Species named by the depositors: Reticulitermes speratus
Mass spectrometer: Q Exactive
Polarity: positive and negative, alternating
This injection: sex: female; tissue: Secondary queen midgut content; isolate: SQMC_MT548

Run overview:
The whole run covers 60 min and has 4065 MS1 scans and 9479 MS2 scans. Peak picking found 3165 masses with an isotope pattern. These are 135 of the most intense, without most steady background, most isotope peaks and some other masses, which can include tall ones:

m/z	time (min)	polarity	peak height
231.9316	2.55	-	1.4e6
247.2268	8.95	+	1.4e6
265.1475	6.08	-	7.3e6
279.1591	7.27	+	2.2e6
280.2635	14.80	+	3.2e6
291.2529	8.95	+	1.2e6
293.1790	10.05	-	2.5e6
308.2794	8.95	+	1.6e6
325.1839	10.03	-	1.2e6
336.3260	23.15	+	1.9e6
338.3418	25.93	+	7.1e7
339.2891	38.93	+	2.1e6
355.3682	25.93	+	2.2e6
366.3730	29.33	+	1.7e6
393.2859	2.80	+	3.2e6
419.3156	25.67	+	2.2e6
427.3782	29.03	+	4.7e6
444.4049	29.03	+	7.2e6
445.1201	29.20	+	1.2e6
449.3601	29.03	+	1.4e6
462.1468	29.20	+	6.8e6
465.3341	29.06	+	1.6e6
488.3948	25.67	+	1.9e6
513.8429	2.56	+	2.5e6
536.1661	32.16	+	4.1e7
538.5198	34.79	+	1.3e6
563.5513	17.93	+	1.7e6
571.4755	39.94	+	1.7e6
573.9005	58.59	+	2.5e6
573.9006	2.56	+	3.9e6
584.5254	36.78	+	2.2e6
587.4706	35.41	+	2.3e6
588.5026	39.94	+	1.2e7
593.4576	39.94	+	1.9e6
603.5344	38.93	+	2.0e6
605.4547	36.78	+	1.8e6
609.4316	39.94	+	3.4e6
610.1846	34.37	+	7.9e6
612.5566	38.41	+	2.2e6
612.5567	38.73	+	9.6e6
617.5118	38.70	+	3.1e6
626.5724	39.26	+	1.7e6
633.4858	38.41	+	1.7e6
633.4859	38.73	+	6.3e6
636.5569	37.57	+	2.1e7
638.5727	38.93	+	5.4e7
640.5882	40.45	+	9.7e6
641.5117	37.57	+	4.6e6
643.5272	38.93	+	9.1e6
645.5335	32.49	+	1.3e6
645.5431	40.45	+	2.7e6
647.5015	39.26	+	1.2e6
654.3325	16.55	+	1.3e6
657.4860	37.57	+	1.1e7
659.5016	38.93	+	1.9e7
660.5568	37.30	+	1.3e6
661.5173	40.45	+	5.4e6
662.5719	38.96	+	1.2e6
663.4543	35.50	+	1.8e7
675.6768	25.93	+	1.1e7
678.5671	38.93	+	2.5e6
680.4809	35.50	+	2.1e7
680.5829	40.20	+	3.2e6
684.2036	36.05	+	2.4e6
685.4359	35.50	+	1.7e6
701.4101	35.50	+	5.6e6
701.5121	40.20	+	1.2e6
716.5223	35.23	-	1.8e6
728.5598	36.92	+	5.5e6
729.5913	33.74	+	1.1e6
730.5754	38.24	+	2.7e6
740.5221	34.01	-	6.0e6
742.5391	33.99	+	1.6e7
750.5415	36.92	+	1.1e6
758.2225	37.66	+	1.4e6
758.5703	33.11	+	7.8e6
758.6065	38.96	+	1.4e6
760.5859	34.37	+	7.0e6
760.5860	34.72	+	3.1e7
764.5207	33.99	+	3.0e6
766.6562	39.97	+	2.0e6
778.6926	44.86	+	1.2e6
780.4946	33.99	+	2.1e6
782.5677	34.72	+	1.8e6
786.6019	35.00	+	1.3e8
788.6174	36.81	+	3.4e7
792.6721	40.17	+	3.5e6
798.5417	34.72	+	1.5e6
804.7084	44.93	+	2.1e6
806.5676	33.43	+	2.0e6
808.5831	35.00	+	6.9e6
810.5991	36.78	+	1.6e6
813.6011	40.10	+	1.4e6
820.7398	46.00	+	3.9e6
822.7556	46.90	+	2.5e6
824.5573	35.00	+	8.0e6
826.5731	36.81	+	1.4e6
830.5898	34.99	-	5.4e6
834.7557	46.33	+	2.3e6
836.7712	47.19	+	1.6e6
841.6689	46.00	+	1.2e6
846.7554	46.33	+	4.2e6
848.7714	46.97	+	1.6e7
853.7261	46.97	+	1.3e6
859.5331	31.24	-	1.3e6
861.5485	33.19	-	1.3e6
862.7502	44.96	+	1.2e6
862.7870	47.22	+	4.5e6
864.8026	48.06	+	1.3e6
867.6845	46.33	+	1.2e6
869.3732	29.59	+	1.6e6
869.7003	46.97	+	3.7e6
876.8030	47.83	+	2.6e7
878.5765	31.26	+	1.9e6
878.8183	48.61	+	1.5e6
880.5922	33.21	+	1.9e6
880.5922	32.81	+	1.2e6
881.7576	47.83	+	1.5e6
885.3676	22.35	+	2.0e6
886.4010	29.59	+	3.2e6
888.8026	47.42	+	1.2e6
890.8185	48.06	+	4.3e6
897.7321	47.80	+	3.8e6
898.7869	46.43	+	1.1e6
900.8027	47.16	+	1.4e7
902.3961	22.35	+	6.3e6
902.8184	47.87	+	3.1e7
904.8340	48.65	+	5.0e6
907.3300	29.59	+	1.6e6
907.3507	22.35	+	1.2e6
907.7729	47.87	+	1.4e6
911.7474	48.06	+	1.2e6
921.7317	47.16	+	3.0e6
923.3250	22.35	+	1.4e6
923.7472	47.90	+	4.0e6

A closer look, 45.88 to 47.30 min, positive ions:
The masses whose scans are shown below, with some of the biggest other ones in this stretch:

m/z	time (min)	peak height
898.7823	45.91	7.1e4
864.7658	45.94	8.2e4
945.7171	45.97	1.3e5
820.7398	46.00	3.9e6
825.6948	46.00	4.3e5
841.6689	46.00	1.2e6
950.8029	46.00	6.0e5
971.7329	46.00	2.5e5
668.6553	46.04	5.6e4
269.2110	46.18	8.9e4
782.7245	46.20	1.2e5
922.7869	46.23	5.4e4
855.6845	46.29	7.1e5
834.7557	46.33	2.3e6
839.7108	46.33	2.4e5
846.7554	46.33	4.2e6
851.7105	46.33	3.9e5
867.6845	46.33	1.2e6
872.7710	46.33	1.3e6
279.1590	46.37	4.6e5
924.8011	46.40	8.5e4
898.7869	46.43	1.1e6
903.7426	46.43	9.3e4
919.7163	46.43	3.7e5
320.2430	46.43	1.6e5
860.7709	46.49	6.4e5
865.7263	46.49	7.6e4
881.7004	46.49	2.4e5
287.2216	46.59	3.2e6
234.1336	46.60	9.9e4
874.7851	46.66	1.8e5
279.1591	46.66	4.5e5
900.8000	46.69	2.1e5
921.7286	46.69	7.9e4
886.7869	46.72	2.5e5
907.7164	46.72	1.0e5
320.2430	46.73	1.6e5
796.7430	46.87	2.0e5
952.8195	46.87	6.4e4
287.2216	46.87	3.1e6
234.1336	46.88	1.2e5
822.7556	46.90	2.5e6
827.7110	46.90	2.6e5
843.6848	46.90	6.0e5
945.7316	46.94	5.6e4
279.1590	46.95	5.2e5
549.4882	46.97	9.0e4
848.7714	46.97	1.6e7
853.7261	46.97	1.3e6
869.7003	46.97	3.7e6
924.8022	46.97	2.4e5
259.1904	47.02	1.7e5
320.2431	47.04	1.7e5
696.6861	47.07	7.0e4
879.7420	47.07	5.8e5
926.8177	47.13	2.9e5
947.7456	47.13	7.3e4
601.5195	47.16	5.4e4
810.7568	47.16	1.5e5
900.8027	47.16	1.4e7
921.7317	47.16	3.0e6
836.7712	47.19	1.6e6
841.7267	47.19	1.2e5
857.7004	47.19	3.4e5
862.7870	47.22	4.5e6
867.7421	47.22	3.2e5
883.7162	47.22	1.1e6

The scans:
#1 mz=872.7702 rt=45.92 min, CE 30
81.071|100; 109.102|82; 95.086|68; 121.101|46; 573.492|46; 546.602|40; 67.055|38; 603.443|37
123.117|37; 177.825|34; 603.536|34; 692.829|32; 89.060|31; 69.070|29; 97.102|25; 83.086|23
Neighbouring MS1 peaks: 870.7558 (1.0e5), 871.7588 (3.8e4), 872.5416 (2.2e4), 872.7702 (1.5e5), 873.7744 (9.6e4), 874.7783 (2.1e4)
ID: Lipid: TG 52:4 (C55H98O6, [M+NH4]+).
Peak assignments: 67.055 C5H7+; 69.070 C5H9+; 81.071 C6H9+; 83.086 C6H11+; 95.086 C7H11+; 97.102 C7H13+; 109.102 C8H13+; 121.101 C9H13+; 123.117 C9H15+; 603.536 C39H71O4+

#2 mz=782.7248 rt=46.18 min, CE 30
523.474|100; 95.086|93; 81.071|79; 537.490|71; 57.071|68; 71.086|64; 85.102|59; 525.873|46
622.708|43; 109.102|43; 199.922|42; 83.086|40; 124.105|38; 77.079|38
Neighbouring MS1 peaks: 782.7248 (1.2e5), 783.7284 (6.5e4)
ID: Lipid: TG 45:0 (C48H92O6, [M+NH4]+).
Peak assignments: 57.071 C4H9+; 71.086 C5H11+; 81.071 C6H9+; 83.086 C6H11+; 85.102 C6H13+; 95.086 C7H11+; 109.102 C8H13+; 523.474 C33H63O4+; 537.490 C34H65O4+

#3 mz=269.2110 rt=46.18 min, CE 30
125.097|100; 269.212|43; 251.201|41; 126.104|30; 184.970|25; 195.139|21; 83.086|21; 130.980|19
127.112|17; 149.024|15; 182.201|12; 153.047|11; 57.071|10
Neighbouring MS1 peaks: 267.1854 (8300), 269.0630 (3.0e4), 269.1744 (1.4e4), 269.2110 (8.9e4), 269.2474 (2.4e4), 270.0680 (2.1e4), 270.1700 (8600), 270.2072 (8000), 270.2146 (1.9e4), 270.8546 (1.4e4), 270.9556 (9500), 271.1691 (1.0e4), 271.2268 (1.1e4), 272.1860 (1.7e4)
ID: The ion is C16H29O3+. Another ion of the same compound would help confirm this. (p = 0.93).
Peak assignments: 57.071 C4H9+; 83.086 C6H11+; 125.097 C8H13O+; 127.112 C8H15O+; 195.139 C12H19O2+ (C4H10O lost); 251.201 C16H27O2+ (H2O lost); 269.212 C16H29O3+ precursor

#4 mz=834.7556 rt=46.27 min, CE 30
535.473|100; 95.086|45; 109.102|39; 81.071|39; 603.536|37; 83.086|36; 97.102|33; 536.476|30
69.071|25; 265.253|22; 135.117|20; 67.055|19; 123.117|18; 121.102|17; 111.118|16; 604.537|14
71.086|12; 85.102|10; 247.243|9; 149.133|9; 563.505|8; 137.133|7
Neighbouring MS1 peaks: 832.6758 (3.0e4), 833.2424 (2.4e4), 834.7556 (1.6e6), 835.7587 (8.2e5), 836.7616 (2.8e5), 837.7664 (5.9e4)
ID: Level 3: TG 49:2 | C52H96O6 | [M+NH4]+.
Peak assignments: 67.055 C5H7+; 69.071 C5H9+; 71.086 C5H11+; 81.071 C6H9+; 83.086 C6H11+; 85.102 C6H13+; 95.086 C7H11+; 97.102 C7H13+; 109.102 C8H13+; 111.118 C8H15+; 121.102 C9H13+; 123.117 C9H15+; 135.117 C10H15+; 137.133 C10H17+; 149.133 C11H17+; 247.243 C18H31+; 265.253 C18H33O+; 535.473 C34H63O4+; 563.505 C36H67O4+; 603.536 C39H71O4+

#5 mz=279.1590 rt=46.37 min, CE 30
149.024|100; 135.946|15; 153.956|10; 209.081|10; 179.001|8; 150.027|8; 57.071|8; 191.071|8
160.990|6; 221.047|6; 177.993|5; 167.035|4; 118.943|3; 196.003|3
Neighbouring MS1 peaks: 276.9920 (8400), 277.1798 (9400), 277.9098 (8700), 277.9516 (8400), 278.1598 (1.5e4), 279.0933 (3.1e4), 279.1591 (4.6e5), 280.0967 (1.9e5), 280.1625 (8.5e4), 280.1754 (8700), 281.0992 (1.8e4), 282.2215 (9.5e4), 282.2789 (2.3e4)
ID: Likely formula C16H22O4 ([M+H]+, ion C16H23O4+). (p = 1.00). Likely class: Benzene and substituted derivatives.
Peak assignments: 57.071 C4H9+; 149.024 C8H5O3+; 191.071 C11H11O3+ (C5H12O lost); 209.081 C11H13O4+ (C5H10 lost)

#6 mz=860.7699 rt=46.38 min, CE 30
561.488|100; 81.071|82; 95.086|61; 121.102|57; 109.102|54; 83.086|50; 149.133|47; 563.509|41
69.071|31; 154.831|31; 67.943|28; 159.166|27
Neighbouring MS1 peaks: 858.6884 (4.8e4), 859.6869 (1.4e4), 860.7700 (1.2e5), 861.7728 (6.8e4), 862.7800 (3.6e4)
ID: Likely formula C54H98O6 ([M+NH4]+, ion C54H102NO6+). (p = 1.00). Likely class: Glycerolipids.
Peak assignments: 69.071 C5H9+; 81.071 C6H9+; 83.086 C6H11+; 95.086 C7H11+; 109.102 C8H13+; 121.102 C9H13+; 149.133 C11H17+; 561.488 C36H65O4+

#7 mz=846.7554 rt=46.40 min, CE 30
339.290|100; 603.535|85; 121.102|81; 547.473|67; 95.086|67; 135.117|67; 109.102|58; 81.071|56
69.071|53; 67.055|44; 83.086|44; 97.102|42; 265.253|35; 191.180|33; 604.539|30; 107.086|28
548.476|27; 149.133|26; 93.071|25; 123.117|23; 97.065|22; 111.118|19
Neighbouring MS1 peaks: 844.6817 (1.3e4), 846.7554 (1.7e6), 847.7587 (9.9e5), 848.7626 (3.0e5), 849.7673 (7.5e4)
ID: triacylglycerol; TG 50:3; C53H96O6; [M+NH4]+.
Peak assignments: 67.055 C5H7+; 69.071 C5H9+; 81.071 C6H9+; 83.086 C6H11+; 93.071 C7H9+; 95.086 C7H11+; 97.065 C6H9O+; 97.102 C7H13+; 107.086 C8H11+; 109.102 C8H13+; 111.118 C8H15+; 121.102 C9H13+; 123.117 C9H15+; 135.117 C10H15+; 149.133 C11H17+; 191.180 C14H23+; 265.253 C18H33O+; 339.290 C21H39O3+; 547.473 C35H63O4+; 603.535 C39H71O4+

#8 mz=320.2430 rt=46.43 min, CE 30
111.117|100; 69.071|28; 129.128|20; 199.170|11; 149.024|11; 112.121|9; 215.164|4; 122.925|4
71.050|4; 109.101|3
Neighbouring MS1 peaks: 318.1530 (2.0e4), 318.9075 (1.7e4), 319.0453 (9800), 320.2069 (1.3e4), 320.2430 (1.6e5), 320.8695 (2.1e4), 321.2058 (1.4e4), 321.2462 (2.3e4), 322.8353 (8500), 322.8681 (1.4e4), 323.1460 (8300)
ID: Likely formula C16H30O5 ([M+NH4]+, ion C16H34NO5+). (p = 0.95).
Peak assignments: 69.071 C5H9+; 71.050 C4H7O+; 111.117 C8H15+; 129.128 C8H17O+; 199.170 C12H23O2+

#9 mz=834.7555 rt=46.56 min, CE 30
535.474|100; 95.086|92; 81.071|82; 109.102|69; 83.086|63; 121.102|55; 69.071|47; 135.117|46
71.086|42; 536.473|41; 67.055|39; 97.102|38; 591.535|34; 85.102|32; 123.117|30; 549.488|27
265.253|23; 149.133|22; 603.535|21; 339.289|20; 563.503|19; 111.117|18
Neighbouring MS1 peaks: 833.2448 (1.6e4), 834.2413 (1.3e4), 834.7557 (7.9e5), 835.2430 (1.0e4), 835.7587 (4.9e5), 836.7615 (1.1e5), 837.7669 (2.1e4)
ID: Level 3: TG 49:2 | C52H96O6 | [M+NH4]+. Sum composition; the individual chains are not resolved.
Peak assignments: 67.055 C5H7+; 69.071 C5H9+; 71.086 C5H11+; 81.071 C6H9+; 83.086 C6H11+; 85.102 C6H13+; 95.086 C7H11+; 97.102 C7H13+; 109.102 C8H13+; 111.117 C8H15+; 121.102 C9H13+; 123.117 C9H15+; 135.117 C10H15+; 149.133 C11H17+; 265.253 C18H33O+; 535.474 C34H63O4+; 549.488 C35H65O4+; 591.535 C38H71O4+; 603.535 C39H71O4+

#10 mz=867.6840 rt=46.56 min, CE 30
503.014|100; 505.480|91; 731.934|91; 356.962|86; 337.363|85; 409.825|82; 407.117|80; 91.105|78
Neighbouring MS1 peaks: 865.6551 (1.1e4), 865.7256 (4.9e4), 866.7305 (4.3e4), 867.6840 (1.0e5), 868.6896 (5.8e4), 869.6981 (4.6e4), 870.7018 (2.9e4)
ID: Elutes with scan 7, and together they fit one molecule, C53H96O6, as [M+NH4]+ there and [M+K]+ here. The ion is then C53H96KO6+.

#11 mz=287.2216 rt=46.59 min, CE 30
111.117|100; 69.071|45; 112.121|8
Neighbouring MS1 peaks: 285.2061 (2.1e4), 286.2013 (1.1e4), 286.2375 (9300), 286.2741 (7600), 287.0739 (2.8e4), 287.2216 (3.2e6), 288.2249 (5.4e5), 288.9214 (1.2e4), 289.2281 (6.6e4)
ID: C16H30O4, seen as [M+H]+; assigned to 2,2,4-Trimethyl-1,3-pentadienol diisobutyrate, CC(C)C(=O)OCC(C)(C)C(OC(=O)C(C)C)C(C)C. (p = 0.93). Likely class: Carboxylic acids and derivatives.
Peak assignments: 69.071 C5H9+; 111.117 C8H15+
Ranked candidates for C16H30O4 [M+H]+: 2,2,4-Trimethyl-1,3-pentadienol diisobutyrate, CC(C)C(=O)OCC(C)(C)C(OC(=O)C(C)C)C(C)C: 93%; not listed: 7%

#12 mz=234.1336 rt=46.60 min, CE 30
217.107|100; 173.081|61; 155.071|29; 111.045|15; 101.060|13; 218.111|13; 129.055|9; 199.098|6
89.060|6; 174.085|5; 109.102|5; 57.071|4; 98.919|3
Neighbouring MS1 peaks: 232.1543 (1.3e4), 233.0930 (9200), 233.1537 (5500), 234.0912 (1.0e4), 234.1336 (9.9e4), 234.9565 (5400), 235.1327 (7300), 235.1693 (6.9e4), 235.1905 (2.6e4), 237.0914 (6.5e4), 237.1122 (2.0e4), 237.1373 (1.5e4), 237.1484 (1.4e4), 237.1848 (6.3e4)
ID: The ion is C10H20NO5+. (p = 1.00).
Peak assignments: 57.071 C4H9+; 89.060 C4H9O2+; 101.060 C5H9O2+; 109.102 C8H13+; 111.045 C6H7O2+; 129.055 C6H9O3+; 155.071 C8H11O3+; 173.081 C8H13O4+ (C2H7NO lost); 199.098 C10H15O4+ (H2O + NH3 lost); 217.107 C10H17O5+ (NH3 lost)

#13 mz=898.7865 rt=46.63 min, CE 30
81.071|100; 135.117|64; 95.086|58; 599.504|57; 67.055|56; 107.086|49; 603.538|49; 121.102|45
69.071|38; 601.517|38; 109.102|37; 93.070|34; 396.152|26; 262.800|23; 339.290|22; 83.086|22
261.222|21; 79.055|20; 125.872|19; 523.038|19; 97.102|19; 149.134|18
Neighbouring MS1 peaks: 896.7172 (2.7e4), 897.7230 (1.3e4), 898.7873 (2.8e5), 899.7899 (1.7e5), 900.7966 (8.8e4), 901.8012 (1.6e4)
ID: Level 3: TG 54:5 | C57H100O6 | [M+NH4]+.
Peak assignments: 67.055 C5H7+; 69.071 C5H9+; 79.055 C6H7+; 81.071 C6H9+; 83.086 C6H11+; 93.070 C7H9+; 95.086 C7H11+; 97.102 C7H13+; 107.086 C8H11+; 109.102 C8H13+; 121.102 C9H13+; 135.117 C10H15+; 149.134 C11H17+; 261.222 C18H29O+; 339.290 C21H39O3+; 599.504 C39H67O4+; 603.538 C39H71O4+

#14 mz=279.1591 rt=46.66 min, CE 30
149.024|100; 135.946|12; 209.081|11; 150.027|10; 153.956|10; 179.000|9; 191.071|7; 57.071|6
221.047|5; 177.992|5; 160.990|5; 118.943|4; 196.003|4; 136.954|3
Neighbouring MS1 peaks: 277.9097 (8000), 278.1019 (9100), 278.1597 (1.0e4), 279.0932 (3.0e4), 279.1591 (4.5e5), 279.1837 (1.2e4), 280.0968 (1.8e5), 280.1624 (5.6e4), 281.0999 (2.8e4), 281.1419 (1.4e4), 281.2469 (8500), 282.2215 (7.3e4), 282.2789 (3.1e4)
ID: Likely formula C16H22O4 ([M+H]+, ion C16H23O4+). (p = 1.00). Likely class: Benzene and substituted derivatives.
Peak assignments: 57.071 C4H9+; 149.024 C8H5O3+; 191.071 C11H11O3+ (C5H12O lost); 209.081 C11H13O4+ (C5H10 lost)

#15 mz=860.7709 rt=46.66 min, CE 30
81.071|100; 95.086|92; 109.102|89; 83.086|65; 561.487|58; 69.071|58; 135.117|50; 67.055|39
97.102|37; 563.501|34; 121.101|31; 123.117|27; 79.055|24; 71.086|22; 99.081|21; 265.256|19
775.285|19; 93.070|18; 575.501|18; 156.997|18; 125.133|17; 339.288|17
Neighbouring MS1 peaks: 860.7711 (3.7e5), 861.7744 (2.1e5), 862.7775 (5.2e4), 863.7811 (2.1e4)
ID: Likely formula C54H98O6 ([M+NH4]+, ion C54H102NO6+). (p = 0.93). Likely class: Glycerolipids.
Peak assignments: 67.055 C5H7+; 69.071 C5H9+; 71.086 C5H11+; 79.055 C6H7+; 81.071 C6H9+; 83.086 C6H11+; 93.070 C7H9+; 95.086 C7H11+; 97.102 C7H13+; 99.081 C6H11O+; 109.102 C8H13+; 121.101 C9H13+; 123.117 C9H15+; 125.133 C9H17+; 135.117 C10H15+

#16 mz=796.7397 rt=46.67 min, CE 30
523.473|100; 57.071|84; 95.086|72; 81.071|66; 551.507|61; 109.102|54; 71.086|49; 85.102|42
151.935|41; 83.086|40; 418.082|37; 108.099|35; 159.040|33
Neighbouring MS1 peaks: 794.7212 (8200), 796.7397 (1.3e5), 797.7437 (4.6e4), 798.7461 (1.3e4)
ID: triacylglycerol; TG 46:0; C49H94O6; [M+NH4]+.
Peak assignments: 57.071 C4H9+; 71.086 C5H11+; 81.071 C6H9+; 83.086 C6H11+; 85.102 C6H13+; 95.086 C7H11+; 109.102 C8H13+; 523.473 C33H63O4+

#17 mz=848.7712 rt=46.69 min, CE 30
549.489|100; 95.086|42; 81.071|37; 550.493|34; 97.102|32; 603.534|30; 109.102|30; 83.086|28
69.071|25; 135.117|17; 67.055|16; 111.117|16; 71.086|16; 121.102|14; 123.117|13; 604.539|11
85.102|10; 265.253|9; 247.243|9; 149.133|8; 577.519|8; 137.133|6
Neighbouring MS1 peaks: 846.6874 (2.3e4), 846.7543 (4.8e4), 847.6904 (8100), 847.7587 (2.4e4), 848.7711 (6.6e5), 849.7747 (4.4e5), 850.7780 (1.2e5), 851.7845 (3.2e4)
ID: triacylglycerol; TG 50:2; C53H98O6; [M+NH4]+.
Peak assignments: 67.055 C5H7+; 69.071 C5H9+; 71.086 C5H11+; 81.071 C6H9+; 83.086 C6H11+; 85.102 C6H13+; 95.086 C7H11+; 97.102 C7H13+; 109.102 C8H13+; 111.117 C8H15+; 121.102 C9H13+; 123.117 C9H15+; 135.117 C10H15+; 137.133 C10H17+; 149.133 C11H17+; 247.243 C18H31+; 265.253 C18H33O+; 549.489 C35H65O4+; 577.519 C37H69O4+

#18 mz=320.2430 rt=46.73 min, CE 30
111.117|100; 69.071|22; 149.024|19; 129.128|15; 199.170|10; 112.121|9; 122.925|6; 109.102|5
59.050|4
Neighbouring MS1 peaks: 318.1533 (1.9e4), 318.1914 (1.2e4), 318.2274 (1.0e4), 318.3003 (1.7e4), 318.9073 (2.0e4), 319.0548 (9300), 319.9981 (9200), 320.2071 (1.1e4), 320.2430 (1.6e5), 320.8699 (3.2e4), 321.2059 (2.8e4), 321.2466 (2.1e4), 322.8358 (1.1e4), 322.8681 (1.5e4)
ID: Likely formula C16H30O5 ([M+NH4]+, ion C16H34NO5+). (p = 0.96).
Peak assignments: 59.050 C3H7O+; 69.071 C5H9+; 109.102 C8H13+; 111.117 C8H15+; 129.128 C8H17O+; 199.170 C12H23O2+

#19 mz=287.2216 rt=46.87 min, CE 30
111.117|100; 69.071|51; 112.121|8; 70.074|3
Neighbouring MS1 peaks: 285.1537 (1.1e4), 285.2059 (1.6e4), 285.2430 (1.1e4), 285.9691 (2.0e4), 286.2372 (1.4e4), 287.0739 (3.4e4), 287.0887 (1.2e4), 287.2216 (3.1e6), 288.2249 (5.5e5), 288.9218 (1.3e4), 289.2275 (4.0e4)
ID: [M+H]+ of 2,2,4-Trimethyl-1,3-pentadienol diisobutyrate (C16H30O4); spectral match. CC(C)C(=O)OCC(C)(C)C(OC(=O)C(C)C)C(C)C. Belongs to Carboxylic acids and derivatives.
Peak assignments: 69.071 C5H9+; 111.117 C8H15+

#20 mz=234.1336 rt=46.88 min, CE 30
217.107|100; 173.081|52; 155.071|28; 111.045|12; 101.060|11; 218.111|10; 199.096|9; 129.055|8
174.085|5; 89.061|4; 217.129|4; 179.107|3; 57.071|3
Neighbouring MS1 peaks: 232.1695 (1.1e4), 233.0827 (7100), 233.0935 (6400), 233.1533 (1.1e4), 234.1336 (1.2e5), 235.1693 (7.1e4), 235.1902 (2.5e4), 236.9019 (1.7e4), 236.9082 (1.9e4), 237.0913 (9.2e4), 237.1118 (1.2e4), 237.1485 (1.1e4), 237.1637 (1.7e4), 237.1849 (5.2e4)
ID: The ion is C10H20NO5+. (p = 1.00).
Peak assignments: 89.061 C4H9O2+; 101.060 C5H9O2+; 111.045 C6H7O2+; 129.055 C6H9O3+; 155.071 C8H11O3+; 173.081 C8H13O4+ (C2H7NO lost); 199.096 C10H15O4+ (H2O + NH3 lost); 217.107 C10H17O5+ (NH3 lost)

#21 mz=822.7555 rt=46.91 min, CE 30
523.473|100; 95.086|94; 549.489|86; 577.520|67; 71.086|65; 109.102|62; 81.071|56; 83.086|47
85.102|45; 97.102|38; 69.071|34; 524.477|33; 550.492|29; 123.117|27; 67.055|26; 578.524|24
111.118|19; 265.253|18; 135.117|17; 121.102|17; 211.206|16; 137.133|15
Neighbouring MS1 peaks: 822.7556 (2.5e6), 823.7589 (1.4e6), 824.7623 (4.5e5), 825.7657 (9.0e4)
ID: Level 3: TG 48:1 | C51H96O6 | [M+NH4]+. Only the total of carbons and double bonds is known.
Peak assignments: 67.055 C5H7+; 69.071 C5H9+; 71.086 C5H11+; 81.071 C6H9+; 83.086 C6H11+; 85.102 C6H13+; 95.086 C7H11+; 97.102 C7H13+; 109.102 C8H13+; 111.118 C8H15+; 121.102 C9H13+; 123.117 C9H15+; 135.117 C10H15+; 137.133 C10H17+; 211.206 C14H27O+; 265.253 C18H33O+; 523.473 C33H63O4+; 549.489 C35H65O4+; 577.520 C37H69O4+

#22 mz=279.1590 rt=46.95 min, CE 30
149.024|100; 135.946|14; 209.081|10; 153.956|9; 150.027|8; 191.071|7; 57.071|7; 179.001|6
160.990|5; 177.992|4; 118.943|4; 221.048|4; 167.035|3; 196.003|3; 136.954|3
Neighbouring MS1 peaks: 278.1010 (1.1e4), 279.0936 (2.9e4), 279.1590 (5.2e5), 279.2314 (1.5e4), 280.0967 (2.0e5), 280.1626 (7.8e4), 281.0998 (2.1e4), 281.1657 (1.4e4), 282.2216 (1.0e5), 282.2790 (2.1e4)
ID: Likely formula C16H22O4 ([M+H]+, ion C16H23O4+). (p = 1.00). Likely class: Benzene and substituted derivatives.
Peak assignments: 57.071 C4H9+; 149.024 C8H5O3+; 191.071 C11H11O3+ (C5H12O lost); 209.081 C11H13O4+ (C5H10 lost)

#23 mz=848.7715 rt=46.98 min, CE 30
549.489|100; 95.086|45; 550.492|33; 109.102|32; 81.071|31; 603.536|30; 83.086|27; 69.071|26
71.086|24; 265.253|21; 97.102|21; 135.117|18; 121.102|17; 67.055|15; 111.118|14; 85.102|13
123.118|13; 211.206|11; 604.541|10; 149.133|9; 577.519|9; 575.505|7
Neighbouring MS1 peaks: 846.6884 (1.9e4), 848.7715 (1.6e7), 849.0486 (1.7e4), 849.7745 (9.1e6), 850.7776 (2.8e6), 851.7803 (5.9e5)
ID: [M+NH4]+ of TG 50:2, C53H98O6 (rule-based lipid annotation).
Peak assignments: 67.055 C5H7+; 69.071 C5H9+; 71.086 C5H11+; 81.071 C6H9+; 83.086 C6H11+; 85.102 C6H13+; 95.086 C7H11+; 97.102 C7H13+; 109.102 C8H13+; 111.118 C8H15+; 121.102 C9H13+; 123.118 C9H15+; 135.117 C10H15+; 149.133 C11H17+; 211.206 C14H27O+; 265.253 C18H33O+; 549.489 C35H65O4+; 575.505 C37H67O4+; 577.519 C37H69O4+; 603.536 C39H71O4+

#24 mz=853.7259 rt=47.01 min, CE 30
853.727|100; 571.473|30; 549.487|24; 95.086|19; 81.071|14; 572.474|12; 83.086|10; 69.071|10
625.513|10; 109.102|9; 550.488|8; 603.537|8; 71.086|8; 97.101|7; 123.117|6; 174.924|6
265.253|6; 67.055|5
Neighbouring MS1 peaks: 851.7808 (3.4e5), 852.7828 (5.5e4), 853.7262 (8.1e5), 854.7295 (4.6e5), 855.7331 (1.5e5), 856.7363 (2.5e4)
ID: This mass peaks at the same time as that of scan 17, and together they fit one molecule, C53H98O6, as [M+NH4]+ there and [M+Na]+ here. That would make the ion C53H98NaO6+.
Peak assignments: 67.055 C5H7+; 69.071 C5H9+; 71.086 C5H11+; 81.071 C6H9+; 83.086 C6H11+; 95.086 C7H11+; 97.101 C7H13+; 109.102 C8H13+; 123.117 C9H15+; 265.253 C18H33O+; 549.487 C33H66NaO4+; 571.473 C37H63O4+; 603.537 C39H71O4+; 853.727 C53H98NaO6+ precursor

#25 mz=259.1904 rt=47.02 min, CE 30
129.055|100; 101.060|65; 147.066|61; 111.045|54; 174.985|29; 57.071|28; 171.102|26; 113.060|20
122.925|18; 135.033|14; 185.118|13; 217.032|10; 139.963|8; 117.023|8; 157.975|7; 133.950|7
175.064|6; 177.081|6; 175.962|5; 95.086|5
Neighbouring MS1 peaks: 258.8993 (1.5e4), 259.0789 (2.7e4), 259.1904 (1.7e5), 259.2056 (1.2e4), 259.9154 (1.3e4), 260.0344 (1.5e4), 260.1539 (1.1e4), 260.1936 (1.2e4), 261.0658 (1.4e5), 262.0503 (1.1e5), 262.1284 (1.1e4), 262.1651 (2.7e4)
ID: Likely formula C14H26O4 ([M+H]+, ion C14H27O4+). (p = 0.98). Likely class: Fatty Acyls.
Peak assignments: 57.071 C4H9+; 95.086 C7H11+; 101.060 C5H9O2+; 111.045 C6H7O2+; 113.060 C6H9O2+; 129.055 C6H9O3+; 147.066 C6H11O4+; 171.102 C9H15O3+ (C5H12O lost); 185.118 C10H17O3+ (C4H10O lost)
Ranked candidates for C14H26O4 [M+H]+: Diisobutyl adipate, CC(C)COC(=O)CCCCC(=O)OCC(C)C: 49%; dibutyladipate, CCCCOC(=O)CCCCC(=O)OCCCC: 13%; not listed: 38%

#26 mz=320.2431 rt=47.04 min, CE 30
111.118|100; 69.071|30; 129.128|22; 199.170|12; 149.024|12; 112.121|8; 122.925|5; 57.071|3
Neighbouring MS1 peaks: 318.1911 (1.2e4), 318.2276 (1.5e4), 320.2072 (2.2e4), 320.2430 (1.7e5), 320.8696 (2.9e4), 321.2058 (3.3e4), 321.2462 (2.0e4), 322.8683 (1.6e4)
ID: Likely formula C16H30O5 ([M+NH4]+, ion C16H34NO5+). (p = 0.95).
Peak assignments: 69.071 C5H9+; 111.118 C8H15+; 129.128 C8H17O+; 199.170 C12H23O2+

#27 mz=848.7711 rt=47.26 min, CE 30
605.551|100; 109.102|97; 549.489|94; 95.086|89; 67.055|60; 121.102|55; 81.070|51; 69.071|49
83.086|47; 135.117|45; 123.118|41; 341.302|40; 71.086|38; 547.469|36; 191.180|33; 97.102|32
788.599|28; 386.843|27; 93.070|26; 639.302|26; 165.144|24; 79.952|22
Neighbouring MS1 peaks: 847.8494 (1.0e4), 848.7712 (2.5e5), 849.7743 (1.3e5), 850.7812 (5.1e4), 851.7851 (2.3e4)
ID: Likely formula C53H98O6 ([M+NH4]+, ion C53H102NO6+). (p = 1.00). Likely class: Glycerolipids.
Peak assignments: 67.055 C5H7+; 69.071 C5H9+; 71.086 C5H11+; 81.070 C6H9+; 83.086 C6H11+; 93.070 C7H9+; 95.086 C7H11+; 97.102 C7H13+; 109.102 C8H13+; 121.102 C9H13+; 123.118 C9H15+; 135.117 C10H15+; 191.180 C14H23+; 549.489 C35H65O4+; 605.551 C39H73O4+

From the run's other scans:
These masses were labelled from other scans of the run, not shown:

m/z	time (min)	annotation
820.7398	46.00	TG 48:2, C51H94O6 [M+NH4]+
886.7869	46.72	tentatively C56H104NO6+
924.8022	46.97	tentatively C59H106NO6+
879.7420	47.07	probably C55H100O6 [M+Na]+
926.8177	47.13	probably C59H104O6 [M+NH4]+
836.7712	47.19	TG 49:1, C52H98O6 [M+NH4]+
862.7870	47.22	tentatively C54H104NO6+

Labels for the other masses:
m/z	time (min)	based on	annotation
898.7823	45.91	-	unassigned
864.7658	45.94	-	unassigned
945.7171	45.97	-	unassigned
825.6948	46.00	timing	probably [M+Na]+ of the molecule that gives 820.7398 (TG 48:2)
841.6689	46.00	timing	probably [M+K]+ of the molecule that gives 820.7398 (TG 48:2)
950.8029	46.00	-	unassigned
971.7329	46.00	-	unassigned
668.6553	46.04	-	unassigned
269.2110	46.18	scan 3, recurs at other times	probably C16H29O3+ (perhaps background, or a peak's tail)
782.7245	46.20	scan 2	TG 45:0, C48H92O6 [M+NH4]+
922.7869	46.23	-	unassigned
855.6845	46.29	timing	probably [M+K]+ of the molecule that gives 834.7557 (TG 49:2)
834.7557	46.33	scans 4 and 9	TG 49:2, C52H96O6 [M+NH4]+
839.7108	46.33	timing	probably [M+Na]+ of the molecule that gives 834.7557 (TG 49:2)
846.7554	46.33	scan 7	TG 50:3, C53H96O6 [M+NH4]+
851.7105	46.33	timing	probably [M+Na]+ of the molecule that gives 846.7554 (TG 50:3)
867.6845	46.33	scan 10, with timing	probably [M+K]+ of the molecule that gives 846.7554 (TG 50:3)
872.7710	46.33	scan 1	TG 52:4, C55H98O6 [M+NH4]+
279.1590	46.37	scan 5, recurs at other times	probably C16H22O4 [M+H]+ (perhaps background, or a peak's tail)
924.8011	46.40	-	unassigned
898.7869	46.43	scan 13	TG 54:5, C57H100O6 [M+NH4]+
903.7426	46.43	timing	probably [M+Na]+ of the molecule that gives 898.7869 (TG 54:5)
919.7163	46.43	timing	probably [M+K]+ of the molecule that gives 898.7869 (TG 54:5)
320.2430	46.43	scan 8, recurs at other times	probably C16H30O5 [M+NH4]+ (perhaps background, or a peak's tail)
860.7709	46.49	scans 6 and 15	probably C54H98O6 [M+NH4]+
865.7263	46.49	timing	probably [M+Na]+ of the molecule that gives 860.7709 (C54H98O6)
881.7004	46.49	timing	probably [M+K]+ of the molecule that gives 860.7709 (C54H98O6)
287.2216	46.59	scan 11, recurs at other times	2,2,4-Trimethyl-1,3-pentadienol diisobutyrate, C16H30O4 [M+H]+, usually a lab contaminant (perhaps background, or a peak's tail)
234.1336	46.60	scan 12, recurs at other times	C10H20NO5+ (perhaps background, or a peak's tail)
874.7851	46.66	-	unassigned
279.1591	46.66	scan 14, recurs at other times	probably C16H22O4 [M+H]+ (perhaps background, or a peak's tail)
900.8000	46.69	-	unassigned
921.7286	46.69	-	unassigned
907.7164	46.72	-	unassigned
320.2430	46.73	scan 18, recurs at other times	probably C16H30O5 [M+NH4]+ (perhaps background, or a peak's tail)
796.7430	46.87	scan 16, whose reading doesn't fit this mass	unassigned
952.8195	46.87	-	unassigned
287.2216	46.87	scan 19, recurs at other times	putatively 2,2,4-Trimethyl-1,3-pentadienol diisobutyrate, C16H30O4 [M+H]+, usually a lab contaminant (perhaps background, or a peak's tail)
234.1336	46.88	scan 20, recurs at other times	C10H20NO5+ (perhaps background, or a peak's tail)
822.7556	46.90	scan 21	TG 48:1, C51H96O6 [M+NH4]+
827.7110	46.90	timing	probably [M+Na]+ of the molecule that gives 822.7556 (TG 48:1)
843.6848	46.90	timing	probably [M+K]+ of the molecule that gives 822.7556 (TG 48:1)
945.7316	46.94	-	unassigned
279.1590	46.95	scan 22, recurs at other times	probably C16H22O4 [M+H]+ (perhaps background, or a peak's tail)
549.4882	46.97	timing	probably an in-source fragment of the molecule that gives 848.7714 (TG 50:2)
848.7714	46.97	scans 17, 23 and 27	TG 50:2, C53H98O6 [M+NH4]+
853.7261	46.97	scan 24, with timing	probably [M+Na]+ of the molecule that gives 848.7714 (TG 50:2)
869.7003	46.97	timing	probably [M+K]+ of the molecule that gives 848.7714 (TG 50:2)
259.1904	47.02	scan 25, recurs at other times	probably C14H26O4 [M+H]+ (perhaps background, or a peak's tail)
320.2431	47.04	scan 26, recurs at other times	probably C16H30O5 [M+NH4]+ (perhaps background, or a peak's tail)
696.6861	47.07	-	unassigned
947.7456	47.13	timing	probably [M+K]+ of the molecule that gives 926.8177 (C59H104O6)
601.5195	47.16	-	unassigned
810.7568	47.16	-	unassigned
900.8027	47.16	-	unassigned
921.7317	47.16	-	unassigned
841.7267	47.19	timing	probably [M+Na]+ of the molecule that gives 836.7712 (TG 49:1)
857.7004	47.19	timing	probably [M+K]+ of the molecule that gives 836.7712 (TG 49:1)
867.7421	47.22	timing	probably [M+Na]+ of the molecule that gives 862.7870 (tentatively C54H100O6)
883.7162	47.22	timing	probably [M+K]+ of the molecule that gives 862.7870 (tentatively C54H100O6)

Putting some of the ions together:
- At 46.00 min, 3 masses probably come from one molecule, TG 48:2 (C51H94O6): 820.7398 [M+NH4]+, 825.6948 [M+Na]+ and 841.6689 [M+K]+.
- At 46.33 min, 3 masses probably come from one molecule, TG 50:3 (C53H96O6): 846.7554 [M+NH4]+, 851.7105 [M+Na]+ and 867.6845 [M+K]+.
- At 46.33 min, 3 masses probably come from one molecule, TG 49:2 (C52H96O6): 834.7557 [M+NH4]+, 839.7108 [M+Na]+ and 855.6845 [M+K]+.
- At 46.43 min, 3 masses probably come from one molecule, TG 54:5 (C57H100O6): 898.7869 [M+NH4]+, 903.7426 [M+Na]+ and 919.7163 [M+K]+.
- At 46.49 min, 3 masses probably come from one molecule, C54H98O6: 860.7709 [M+NH4]+, 865.7263 [M+Na]+ and 881.7004 [M+K]+.
- At 46.90 min, 3 masses probably come from one molecule, TG 48:1 (C51H96O6): 822.7556 [M+NH4]+, 827.7110 [M+Na]+ and 843.6848 [M+K]+.
- At 46.97 min, 4 masses probably come from one molecule, TG 50:2 (C53H98O6): 848.7714 [M+NH4]+, 853.7261 [M+Na]+, 869.7003 [M+K]+ and 549.4882 fragment.
- At 47.13 min, 2 masses probably come from one molecule, C59H104O6: 926.8177 [M+NH4]+ and 947.7456 [M+K]+.
- At 47.19 min, 3 masses probably come from one molecule, TG 49:1 (C52H98O6): 836.7712 [M+NH4]+, 841.7267 [M+Na]+ and 857.7004 [M+K]+.
- At 47.22 min, 3 masses probably come from one molecule, C54H100O6: 862.7870 [M+NH4]+, 867.7421 [M+Na]+ and 883.7162 [M+K]+.